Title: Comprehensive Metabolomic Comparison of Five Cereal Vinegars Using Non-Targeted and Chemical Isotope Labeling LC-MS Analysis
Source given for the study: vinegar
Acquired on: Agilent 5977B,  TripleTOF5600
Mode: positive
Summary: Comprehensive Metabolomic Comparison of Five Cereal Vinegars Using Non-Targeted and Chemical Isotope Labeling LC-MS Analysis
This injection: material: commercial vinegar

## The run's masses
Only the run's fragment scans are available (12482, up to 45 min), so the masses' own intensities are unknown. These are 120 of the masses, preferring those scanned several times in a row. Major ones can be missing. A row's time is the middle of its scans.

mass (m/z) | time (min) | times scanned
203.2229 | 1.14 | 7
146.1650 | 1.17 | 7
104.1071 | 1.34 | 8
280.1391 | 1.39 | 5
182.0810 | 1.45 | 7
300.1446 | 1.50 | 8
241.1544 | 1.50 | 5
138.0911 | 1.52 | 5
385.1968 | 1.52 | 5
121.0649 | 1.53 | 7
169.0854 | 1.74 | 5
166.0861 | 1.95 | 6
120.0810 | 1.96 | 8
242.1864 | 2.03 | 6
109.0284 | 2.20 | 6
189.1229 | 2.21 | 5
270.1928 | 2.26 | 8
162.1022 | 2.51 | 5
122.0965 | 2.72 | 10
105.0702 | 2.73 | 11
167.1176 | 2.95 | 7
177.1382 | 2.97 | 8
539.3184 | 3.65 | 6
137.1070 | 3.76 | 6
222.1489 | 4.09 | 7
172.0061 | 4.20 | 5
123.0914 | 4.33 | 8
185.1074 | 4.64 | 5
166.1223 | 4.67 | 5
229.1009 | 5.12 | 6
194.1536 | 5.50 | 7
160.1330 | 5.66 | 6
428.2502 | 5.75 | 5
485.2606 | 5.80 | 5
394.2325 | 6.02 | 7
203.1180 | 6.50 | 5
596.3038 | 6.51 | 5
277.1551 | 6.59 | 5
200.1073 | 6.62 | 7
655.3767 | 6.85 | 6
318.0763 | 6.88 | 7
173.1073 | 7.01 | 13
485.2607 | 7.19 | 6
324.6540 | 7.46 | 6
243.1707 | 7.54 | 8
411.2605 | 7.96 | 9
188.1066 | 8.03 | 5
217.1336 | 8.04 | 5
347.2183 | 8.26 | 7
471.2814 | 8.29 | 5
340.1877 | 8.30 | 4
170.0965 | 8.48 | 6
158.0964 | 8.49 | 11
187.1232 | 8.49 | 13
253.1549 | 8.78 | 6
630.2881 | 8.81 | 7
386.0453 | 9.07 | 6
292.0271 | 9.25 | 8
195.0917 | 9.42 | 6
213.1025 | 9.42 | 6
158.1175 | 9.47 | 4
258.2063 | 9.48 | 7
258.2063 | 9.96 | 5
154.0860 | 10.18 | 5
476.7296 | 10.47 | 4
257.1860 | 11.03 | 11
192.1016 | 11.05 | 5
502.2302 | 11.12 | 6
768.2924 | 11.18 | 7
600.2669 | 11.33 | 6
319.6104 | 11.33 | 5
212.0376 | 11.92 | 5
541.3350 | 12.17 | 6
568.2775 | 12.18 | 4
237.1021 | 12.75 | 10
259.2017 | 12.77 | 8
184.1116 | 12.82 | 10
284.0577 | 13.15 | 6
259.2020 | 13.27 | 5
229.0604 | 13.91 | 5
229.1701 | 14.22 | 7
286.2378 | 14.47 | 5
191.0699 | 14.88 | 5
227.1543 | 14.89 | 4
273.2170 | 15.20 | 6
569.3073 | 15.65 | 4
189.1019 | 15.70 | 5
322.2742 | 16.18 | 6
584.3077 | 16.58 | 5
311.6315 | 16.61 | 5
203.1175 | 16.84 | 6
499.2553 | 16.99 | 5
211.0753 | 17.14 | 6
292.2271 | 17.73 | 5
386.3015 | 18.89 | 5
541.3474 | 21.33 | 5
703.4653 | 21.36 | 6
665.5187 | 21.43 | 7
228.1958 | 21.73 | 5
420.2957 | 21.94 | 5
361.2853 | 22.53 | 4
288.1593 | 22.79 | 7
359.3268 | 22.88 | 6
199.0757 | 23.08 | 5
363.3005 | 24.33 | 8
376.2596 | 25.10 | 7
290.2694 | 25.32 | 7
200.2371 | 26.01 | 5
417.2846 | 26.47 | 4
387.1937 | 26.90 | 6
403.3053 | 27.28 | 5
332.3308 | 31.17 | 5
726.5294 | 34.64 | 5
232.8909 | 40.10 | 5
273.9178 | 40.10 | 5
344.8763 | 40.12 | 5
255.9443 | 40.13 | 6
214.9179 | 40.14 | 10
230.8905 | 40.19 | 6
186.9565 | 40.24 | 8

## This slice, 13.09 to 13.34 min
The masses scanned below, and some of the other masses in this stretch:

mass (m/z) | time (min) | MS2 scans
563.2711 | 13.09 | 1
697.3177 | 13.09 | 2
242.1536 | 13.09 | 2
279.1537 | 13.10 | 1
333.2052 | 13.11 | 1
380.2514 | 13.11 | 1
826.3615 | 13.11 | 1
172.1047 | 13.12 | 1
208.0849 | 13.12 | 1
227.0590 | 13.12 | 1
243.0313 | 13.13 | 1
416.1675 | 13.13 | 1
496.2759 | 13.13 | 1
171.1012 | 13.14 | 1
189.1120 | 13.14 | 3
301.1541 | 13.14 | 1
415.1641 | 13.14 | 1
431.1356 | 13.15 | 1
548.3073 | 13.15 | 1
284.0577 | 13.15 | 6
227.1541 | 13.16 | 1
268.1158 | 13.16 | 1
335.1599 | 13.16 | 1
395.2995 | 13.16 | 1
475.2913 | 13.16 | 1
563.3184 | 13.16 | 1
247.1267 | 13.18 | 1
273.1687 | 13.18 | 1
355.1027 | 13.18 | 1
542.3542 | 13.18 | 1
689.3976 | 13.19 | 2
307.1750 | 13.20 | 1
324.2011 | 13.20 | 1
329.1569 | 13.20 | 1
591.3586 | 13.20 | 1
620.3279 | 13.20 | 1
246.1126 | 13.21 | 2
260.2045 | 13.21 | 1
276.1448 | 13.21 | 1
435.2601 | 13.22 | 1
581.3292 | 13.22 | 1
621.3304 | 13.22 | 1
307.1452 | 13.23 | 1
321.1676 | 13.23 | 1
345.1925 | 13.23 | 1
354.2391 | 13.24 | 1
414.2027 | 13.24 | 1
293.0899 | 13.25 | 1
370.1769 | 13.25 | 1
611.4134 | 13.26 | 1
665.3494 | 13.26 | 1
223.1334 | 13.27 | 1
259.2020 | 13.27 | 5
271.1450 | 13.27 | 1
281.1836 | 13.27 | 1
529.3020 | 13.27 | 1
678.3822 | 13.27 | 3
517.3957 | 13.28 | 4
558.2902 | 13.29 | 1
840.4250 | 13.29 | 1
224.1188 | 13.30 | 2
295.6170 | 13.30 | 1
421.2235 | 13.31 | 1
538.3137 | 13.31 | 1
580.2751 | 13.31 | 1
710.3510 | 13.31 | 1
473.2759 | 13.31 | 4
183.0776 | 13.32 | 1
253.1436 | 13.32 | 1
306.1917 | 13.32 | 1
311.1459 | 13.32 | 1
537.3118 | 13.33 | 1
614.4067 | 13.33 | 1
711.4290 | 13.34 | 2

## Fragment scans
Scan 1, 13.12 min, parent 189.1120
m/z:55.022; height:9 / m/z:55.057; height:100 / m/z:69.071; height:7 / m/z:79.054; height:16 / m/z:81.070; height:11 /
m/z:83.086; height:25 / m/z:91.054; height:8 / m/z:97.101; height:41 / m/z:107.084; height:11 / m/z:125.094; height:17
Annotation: The ion is C9H17O4+. Another ion of the same compound would help confirm this. Much of the strong signal is not assigned to this ion.

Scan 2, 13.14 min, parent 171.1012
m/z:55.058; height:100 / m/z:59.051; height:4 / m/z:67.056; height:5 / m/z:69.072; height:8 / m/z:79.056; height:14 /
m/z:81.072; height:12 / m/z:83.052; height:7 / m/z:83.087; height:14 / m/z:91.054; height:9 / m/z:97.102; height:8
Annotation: The ion is C9H15O3+. A better scan would help confirm this. Much of the strong signal is not assigned to this ion.

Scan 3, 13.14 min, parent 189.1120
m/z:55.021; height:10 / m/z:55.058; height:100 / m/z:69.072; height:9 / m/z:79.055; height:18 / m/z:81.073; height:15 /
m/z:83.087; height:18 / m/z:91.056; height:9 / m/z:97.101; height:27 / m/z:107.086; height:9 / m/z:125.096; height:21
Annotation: Likely formula C9H16O4 ([M+H]+, ion C9H17O4+). Much of the strong signal is not assigned to this ion.

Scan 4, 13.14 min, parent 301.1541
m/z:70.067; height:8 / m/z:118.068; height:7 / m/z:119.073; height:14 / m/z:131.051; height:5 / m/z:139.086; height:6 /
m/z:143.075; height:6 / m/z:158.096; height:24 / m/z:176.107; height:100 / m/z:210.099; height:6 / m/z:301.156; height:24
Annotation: Best ion formula, uncertain: C17H21N2O3+. This spectrum alone may not be enough to confirm it.
Peak formulas, by exact mass:
  301.156 C17H21N2O3+ precursor
  176.107 C11H14NO+ loss of C6H7NO2
  158.096 C11H12N+ loss of C6H9NO3
  139.086 C7H11N2O+ loss of C10H10O2
  119.073 C8H9N+•

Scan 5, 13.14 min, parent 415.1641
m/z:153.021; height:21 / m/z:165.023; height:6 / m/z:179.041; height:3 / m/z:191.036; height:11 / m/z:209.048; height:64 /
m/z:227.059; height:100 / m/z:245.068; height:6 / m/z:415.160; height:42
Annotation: Likely metal adduct ion.

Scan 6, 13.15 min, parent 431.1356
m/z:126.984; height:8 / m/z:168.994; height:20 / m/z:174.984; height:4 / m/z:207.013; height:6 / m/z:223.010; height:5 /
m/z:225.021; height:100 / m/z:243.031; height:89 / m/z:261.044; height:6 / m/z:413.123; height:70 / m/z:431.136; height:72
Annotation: Likely iron adduct ion: FeC18H31O8+.

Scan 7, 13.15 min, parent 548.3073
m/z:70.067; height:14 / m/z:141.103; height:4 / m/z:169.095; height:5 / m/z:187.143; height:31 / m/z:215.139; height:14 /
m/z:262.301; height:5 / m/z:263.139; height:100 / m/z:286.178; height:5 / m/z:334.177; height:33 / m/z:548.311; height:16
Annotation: Likely formula C27H41N5O7 ([M+H]+, ion C27H42N5O7+).
Possible structures for C27H41N5O7 [M+H]+ (probability):
  5% CCC(C)C(NC(=O)C(N)C(C)O)C(=O)NC(C)C(=O)N1CCCC1C(=O)NC(Cc1ccccc1)C(=O)O (in silico)
  5% CC(C)CC(NC(=O)C(N)C(C)O)C(=O)NC(C)C(=O)N1CCCC1C(=O)NC(Cc1ccccc1)C(=O)O (in silico)
  90% not listed
Peak formulas, by exact mass:
  548.311 C27H42N5O7+ precursor
  334.177 C17H24N3O4+
  286.178 C13H24N3O4+
  263.139 C14H19N2O3+
  215.139 C10H19N2O3+
  141.103 C7H13N2O+

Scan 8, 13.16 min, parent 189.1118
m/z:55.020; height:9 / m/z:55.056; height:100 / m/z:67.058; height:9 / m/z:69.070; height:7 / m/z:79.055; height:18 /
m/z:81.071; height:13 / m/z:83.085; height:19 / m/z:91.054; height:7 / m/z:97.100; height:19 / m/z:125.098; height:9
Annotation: The ion is C9H17O4+. Another ion of the same compound would help confirm this. Much of the strong signal is not assigned to this ion.

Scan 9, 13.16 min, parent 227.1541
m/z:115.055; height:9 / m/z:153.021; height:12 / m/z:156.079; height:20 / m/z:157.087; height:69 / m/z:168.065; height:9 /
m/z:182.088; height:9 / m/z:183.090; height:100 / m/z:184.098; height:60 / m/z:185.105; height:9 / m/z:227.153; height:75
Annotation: Low-mass fragments fit 157.087 C8H13O3+, 115.055 C9H7+. No confident formula. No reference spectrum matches.

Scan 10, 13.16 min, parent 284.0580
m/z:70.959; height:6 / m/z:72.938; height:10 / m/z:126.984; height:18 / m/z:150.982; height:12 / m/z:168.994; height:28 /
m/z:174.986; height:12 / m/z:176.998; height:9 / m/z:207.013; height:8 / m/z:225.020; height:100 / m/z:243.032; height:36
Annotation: Candidate ion formulas, none certain: C10H13F3NO3S+ 0.31. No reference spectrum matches.

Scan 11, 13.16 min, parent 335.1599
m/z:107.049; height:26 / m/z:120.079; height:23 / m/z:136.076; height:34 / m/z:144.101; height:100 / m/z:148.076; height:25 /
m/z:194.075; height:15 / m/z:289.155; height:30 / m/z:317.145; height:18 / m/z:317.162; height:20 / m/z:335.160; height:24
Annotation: Losses from the precursor: CH2O2 to 289.155. Candidate ion formulas, none certain: C17H23N2O5+ 0.86. Top candidate: [M+H]+ of C17H22N2O5. If C17H23N2O5+: assigned ions: 289.155 C16H21N2O3+, 148.076 C9H10NO+, 144.101 C7H14NO2+, 136.076 C8H10NO+, 107.049 C7H7O+. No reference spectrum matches.

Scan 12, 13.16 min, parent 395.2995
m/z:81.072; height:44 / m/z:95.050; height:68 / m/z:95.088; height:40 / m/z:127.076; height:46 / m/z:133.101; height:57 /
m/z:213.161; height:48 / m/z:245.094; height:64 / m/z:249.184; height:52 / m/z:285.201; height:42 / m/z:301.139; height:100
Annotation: Low-mass fragments fit 133.101 C10H13+. No confident formula. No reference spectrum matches.

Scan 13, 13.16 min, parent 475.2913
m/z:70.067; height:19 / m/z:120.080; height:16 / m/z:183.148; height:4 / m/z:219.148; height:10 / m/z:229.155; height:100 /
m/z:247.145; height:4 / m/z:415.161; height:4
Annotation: Likely formula C25H38N4O5 ([M+H]+, ion C25H39N4O5+).
Possible structures for C25H38N4O5 [M+H]+ (probability):
  12% CCC(C)C(NC(=O)C1CCCN1C(=O)C(Cc1ccccc1)NC(=O)C(N)C(C)C)C(=O)O (in silico)
  5% CC(C)CC(NC(=O)C1CCCN1C(=O)C(Cc1ccccc1)NC(=O)C(N)C(C)C)C(=O)O (in silico)
  83% not listed
Peak formulas, by exact mass:
  247.145 C14H19N2O2+
  229.155 C11H21N2O3+
  120.080 C8H10N+

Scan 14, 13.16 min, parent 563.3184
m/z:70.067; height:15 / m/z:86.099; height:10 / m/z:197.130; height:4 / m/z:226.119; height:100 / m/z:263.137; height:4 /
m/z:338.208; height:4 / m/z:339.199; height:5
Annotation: The ion is C27H43N6O7+. Another ion of the same compound would help confirm this.
Peak formulas, by exact mass:
  338.208 C17H28N3O4+
  226.119 C10H16N3O3+

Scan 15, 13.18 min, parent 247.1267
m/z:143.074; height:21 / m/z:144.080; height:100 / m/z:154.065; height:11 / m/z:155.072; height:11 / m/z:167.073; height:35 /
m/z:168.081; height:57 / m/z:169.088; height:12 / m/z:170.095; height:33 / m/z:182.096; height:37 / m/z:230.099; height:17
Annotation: Likely formula C14H18N2S ([M+H]+, ion C14H19N2S+).
Possible structures for C14H18N2S [M+H]+ (probability):
  15% CSCCC1NCCc2c1[nH]c1ccccc21 (in silico)
  85% not listed
Peak formulas, by exact mass:
  230.099 C14H16NS+ loss of NH3
  182.096 C13H12N+
  168.081 C12H10N+
  155.072 C11H9N+•
  154.065 C11H8N+
  144.080 C10H10N+ loss of C4H9NS
  143.074 C10H9N+•

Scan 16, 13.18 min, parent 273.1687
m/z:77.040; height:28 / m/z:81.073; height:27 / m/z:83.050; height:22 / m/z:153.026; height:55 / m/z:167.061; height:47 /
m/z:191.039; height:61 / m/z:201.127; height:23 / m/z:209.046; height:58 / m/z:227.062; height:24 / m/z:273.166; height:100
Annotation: Low-mass fragments fit 77.040 C6H5+. No confident formula. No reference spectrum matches.

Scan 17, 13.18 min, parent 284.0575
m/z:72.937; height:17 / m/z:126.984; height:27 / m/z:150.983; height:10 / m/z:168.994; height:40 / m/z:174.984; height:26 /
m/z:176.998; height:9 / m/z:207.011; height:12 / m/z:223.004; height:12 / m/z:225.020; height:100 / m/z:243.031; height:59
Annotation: Candidate ion formulas, none certain: C10H13F3NO3S+ 0.32. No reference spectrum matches.

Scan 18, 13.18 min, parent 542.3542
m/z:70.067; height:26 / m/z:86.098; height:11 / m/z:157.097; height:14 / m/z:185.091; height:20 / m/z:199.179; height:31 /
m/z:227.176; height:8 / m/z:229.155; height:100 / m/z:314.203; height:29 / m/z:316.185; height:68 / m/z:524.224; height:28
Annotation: Likely formula C26H47N5O7 ([M+H]+, ion C26H48N5O7+).
Peak formulas, by exact mass:
  314.203 C10H28N5O6+
  229.155 C11H21N2O3+
  227.176 C12H23N2O2+
  185.091 C6H11N5O2+•

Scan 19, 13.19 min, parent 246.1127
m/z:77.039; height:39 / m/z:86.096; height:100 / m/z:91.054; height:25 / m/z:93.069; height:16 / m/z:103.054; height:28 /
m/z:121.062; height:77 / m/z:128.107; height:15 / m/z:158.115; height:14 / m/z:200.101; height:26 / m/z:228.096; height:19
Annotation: Best ion formula, uncertain: C14H16NO3+.

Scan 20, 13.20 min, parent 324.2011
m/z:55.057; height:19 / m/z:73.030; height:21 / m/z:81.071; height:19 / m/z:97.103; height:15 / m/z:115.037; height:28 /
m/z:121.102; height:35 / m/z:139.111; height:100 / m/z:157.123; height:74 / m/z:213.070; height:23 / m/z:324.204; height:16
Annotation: Low-mass fragments fit 121.102 C9H13+, 81.071 C6H9+. No confident formula. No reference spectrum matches.

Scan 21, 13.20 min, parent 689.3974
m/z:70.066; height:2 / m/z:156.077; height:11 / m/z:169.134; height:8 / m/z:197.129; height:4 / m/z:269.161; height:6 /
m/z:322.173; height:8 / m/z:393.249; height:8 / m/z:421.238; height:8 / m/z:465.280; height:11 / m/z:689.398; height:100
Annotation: Low-mass fragments fit 156.077 C6H10N3O2+, 70.066 C4H8N+. No confident formula. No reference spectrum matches.

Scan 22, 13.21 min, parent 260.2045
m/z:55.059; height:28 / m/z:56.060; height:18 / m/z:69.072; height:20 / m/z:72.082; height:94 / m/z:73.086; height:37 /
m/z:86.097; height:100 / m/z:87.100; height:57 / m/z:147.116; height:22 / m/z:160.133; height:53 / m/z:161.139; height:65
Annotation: Low-mass fragments fit 86.097 C5H12N+, 72.082 C4H10N+. No confident formula. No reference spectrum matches.

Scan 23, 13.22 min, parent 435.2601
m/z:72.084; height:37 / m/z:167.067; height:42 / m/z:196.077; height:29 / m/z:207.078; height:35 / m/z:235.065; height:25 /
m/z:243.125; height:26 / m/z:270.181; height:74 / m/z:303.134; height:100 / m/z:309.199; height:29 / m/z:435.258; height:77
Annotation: Best ion formula, uncertain: C22H35N4O5+.
Peak formulas, by exact mass:
  435.258 C22H35N4O5+ precursor
  309.199 C20H25N2O+
  303.134 C16H19N2O4+ loss of C6H16N2O
  270.181 C13H24N3O3+ loss of C9H11NO2
  243.125 C13H15N4O+ loss of C9H20O4
  235.065 C15H9NO2+•
  207.078 C10H11N2O3+
  196.077 C13H10NO+
  167.067 C4H11N2O5+

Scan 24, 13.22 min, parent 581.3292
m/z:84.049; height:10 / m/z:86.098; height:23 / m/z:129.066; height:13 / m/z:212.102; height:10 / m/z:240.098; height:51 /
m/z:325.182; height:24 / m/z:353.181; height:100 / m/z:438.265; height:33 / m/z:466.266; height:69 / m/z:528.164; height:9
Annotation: Likely formula C27H44N6O8 ([M+H]+, ion C27H45N6O8+).
Peak formulas, by exact mass:
  466.266 C22H36N5O6+ loss of C5H9NO2
  240.098 C10H14N3O4+
  129.066 C5H9N2O2+

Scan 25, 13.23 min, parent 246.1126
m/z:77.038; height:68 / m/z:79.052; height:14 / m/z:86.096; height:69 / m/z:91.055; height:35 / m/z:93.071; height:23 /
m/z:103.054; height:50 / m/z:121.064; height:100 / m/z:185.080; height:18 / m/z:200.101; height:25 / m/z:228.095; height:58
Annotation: Best ion formula, uncertain: C14H16NO3+.

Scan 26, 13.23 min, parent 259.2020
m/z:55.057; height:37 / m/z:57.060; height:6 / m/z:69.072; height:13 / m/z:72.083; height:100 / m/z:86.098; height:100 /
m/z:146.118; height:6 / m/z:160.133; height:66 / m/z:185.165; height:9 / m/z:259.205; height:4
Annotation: The ion is C13H27N2O3+. Possibly formed in the source.

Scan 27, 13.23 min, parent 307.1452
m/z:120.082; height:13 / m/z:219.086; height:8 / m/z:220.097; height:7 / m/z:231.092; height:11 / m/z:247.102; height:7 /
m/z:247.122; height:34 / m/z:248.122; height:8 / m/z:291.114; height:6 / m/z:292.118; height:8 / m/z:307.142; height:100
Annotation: Low-mass fragments fit 120.082 C8H10N+. Candidate ion formulas, none certain: C19H19N2O2+ 0.19. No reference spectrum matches.

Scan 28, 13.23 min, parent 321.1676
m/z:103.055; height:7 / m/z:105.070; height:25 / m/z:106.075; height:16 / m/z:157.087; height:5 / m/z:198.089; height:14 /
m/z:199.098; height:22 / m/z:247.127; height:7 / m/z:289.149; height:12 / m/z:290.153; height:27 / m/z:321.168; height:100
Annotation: Best ion formula, uncertain: C21H22NO2+. What was isolated is the M+1 isotope of that ion.

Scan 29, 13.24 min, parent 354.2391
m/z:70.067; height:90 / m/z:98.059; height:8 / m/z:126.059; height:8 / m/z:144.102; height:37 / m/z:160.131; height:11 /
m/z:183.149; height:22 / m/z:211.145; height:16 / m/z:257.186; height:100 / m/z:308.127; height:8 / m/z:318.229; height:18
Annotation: Likely formula C18H31N3O4 ([M+H]+, ion C18H32N3O4+).
Possible structures for C18H31N3O4 [M+H]+ (probability):
  10% CCOC(=O)C(CC(C)C)NC(=O)C1CCCN1C(=O)C1CCCN1 (in silico)
  7% CCOC(=O)C1CCCN1C(=O)C(NC(=O)C1CCCN1)C(C)CC (in silico)
  83% not listed
Peak formulas, by exact mass:
  257.186 C13H25N2O3+ loss of C5H7NO
  211.145 C11H19N2O2+ loss of C7H13NO2
  183.149 C10H19N2O+ loss of C8H13NO3
  144.102 C7H14NO2+
  98.059 C5H8NO+

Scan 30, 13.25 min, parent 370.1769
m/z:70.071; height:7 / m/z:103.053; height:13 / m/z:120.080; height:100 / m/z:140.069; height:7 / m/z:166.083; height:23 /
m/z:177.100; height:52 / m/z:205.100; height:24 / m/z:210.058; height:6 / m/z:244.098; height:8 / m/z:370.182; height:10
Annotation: Likely Phe-Gly-Phe, NC(Cc1ccccc1)C(=O)NCC(=O)NC(Cc1ccccc1)C(=O)O or a close isomer (C20H23N3O4, [M+H]+).
Peak formulas, by exact mass:
  244.098 C14H14NO3+ loss of C6H10N2O
  166.083 C4H12N3O4+
  103.053 C8H7+

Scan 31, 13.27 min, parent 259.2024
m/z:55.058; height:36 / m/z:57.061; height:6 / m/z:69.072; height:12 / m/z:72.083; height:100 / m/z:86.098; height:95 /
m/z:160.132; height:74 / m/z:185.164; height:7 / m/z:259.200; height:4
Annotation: The ion is C13H27N2O3+. Possibly formed in the source. Much of the strong signal is not assigned to this ion.

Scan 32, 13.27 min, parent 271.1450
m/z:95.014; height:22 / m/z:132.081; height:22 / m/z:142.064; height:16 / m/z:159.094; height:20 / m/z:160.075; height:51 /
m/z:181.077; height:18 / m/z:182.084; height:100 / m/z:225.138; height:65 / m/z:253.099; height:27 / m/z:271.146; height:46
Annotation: Likely formula C16H18N2O2 ([M+H]+, ion C16H19N2O2+).
Peak formulas, by exact mass:
  271.146 C16H19N2O2+ precursor
  225.138 C15H17N2+ loss of CH2O2
  182.084 C12H10N2+•
  181.077 C12H9N2+ loss of C4H10O2
  160.075 C10H10NO+ loss of C6H9NO
  132.081 C9H10N+ loss of C7H9NO2
  95.014 C5H3O2+ loss of C11H16N2

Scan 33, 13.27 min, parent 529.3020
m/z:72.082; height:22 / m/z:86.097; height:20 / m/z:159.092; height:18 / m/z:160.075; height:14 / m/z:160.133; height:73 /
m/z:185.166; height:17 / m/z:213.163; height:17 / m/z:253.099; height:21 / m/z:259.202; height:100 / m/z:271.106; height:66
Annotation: Low-mass fragments fit 159.092 C10H11N2+, 86.097 C5H12N+, 72.082 C4H10N+. No confident formula. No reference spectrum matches.

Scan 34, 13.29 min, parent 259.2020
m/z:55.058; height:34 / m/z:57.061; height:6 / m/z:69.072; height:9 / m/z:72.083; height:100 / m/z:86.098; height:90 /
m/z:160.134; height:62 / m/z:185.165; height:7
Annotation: The ion is C13H27N2O3+. Possibly formed in the source.

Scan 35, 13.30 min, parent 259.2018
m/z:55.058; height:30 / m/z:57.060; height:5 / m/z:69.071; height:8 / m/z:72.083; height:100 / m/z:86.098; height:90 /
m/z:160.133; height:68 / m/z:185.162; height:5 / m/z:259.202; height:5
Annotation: The ion is C13H27N2O3+. Possibly formed in the source.
Peak formulas, by exact mass:
  259.202 C13H27N2O3+ precursor
  160.133 C8H18NO2+ loss of C5H9NO
  86.098 C5H12N+ loss of C8H15NO3

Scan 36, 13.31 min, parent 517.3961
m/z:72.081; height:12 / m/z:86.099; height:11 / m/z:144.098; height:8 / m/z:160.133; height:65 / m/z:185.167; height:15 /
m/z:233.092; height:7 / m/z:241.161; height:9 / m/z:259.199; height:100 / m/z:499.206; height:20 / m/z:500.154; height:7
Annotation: Best ion formula, uncertain: C26H53N4O6+. Another ion of the same compound would help confirm this.

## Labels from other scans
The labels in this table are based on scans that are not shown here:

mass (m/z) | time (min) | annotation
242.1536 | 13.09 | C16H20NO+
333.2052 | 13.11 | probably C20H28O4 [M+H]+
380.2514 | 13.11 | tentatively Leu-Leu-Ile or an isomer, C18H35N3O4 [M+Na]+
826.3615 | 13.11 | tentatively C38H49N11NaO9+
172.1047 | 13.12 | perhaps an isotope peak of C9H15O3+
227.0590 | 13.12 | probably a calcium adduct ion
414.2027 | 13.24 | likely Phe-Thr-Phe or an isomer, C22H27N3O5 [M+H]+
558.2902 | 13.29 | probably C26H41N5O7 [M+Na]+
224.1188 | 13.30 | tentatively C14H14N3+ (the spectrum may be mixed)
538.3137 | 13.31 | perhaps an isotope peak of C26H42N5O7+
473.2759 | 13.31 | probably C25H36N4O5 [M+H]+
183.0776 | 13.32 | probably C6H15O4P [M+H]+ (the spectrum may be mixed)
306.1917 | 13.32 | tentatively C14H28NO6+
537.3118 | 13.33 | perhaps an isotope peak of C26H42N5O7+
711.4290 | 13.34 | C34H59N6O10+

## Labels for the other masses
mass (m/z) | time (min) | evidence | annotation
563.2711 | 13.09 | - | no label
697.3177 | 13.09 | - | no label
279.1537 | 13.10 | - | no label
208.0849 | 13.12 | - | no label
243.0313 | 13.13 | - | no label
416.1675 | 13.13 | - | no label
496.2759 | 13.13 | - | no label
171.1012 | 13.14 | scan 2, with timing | probably [M+H-H2O]+ of the molecule that gives 189.1120 (C9H16O4)
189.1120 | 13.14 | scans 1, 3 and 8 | probably C9H16O4 [M+H]+ (the spectrum may be mixed)
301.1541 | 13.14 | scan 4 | tentatively C17H21N2O3+
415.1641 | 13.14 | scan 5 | probably a metal adduct ion
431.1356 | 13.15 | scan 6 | probably an iron adduct ion
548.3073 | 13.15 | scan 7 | probably C27H41N5O7 [M+H]+
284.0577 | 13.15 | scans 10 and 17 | no label
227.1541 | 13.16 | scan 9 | no label
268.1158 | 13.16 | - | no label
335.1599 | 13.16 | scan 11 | no label
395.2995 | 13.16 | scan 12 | no label
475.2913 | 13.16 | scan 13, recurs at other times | probably C25H38N4O5 [M+H]+ (perhaps background, or a peak's tail)
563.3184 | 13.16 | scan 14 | probably C27H43N6O7+
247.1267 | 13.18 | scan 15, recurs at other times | probably C14H18N2S [M+H]+ (perhaps background, or a peak's tail)
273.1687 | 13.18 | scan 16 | no label
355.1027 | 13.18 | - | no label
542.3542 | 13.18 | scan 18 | probably C26H47N5O7 [M+H]+
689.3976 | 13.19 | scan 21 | no label
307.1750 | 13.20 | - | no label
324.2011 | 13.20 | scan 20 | no label
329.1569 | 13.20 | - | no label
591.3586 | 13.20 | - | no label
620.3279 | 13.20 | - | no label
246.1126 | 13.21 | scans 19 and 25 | tentatively C14H16NO3+
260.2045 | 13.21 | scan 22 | no label
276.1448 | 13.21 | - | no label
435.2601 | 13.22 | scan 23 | tentatively C22H35N4O5+
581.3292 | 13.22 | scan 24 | probably C27H44N6O8 [M+H]+
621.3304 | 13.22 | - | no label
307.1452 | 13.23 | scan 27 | no label
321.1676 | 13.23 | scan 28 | perhaps an isotope peak of C21H22NO2+
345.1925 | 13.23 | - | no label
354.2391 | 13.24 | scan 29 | probably C18H31N3O4 [M+H]+
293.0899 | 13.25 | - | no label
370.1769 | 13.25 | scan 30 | likely Phe-Gly-Phe or an isomer, C20H23N3O4 [M+H]+
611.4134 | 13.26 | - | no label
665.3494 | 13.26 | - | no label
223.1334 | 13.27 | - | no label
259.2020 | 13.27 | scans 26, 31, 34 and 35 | probably C13H27N2O3+
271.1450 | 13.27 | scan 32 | probably C16H18N2O2 [M+H]+
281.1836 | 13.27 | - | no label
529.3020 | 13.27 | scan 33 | no label
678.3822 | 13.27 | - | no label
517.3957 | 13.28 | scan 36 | tentatively C26H53N4O6+
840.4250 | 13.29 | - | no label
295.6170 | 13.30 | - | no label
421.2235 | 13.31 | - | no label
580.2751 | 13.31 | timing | probably [M+2Na-H]+ of the molecule that gives 558.2902 (C26H41N5O7)
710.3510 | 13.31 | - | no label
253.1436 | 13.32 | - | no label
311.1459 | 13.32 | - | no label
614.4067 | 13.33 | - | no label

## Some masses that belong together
- At 13.14 min, 2 masses probably come from one molecule, C9H16O4: 189.1120 [M+H]+ and 171.1012 [M+H-H2O]+.
- At 13.29 min, 2 masses probably come from one molecule, C26H41N5O7: 558.2902 [M+Na]+ and 580.2751 [M+2Na-H]+.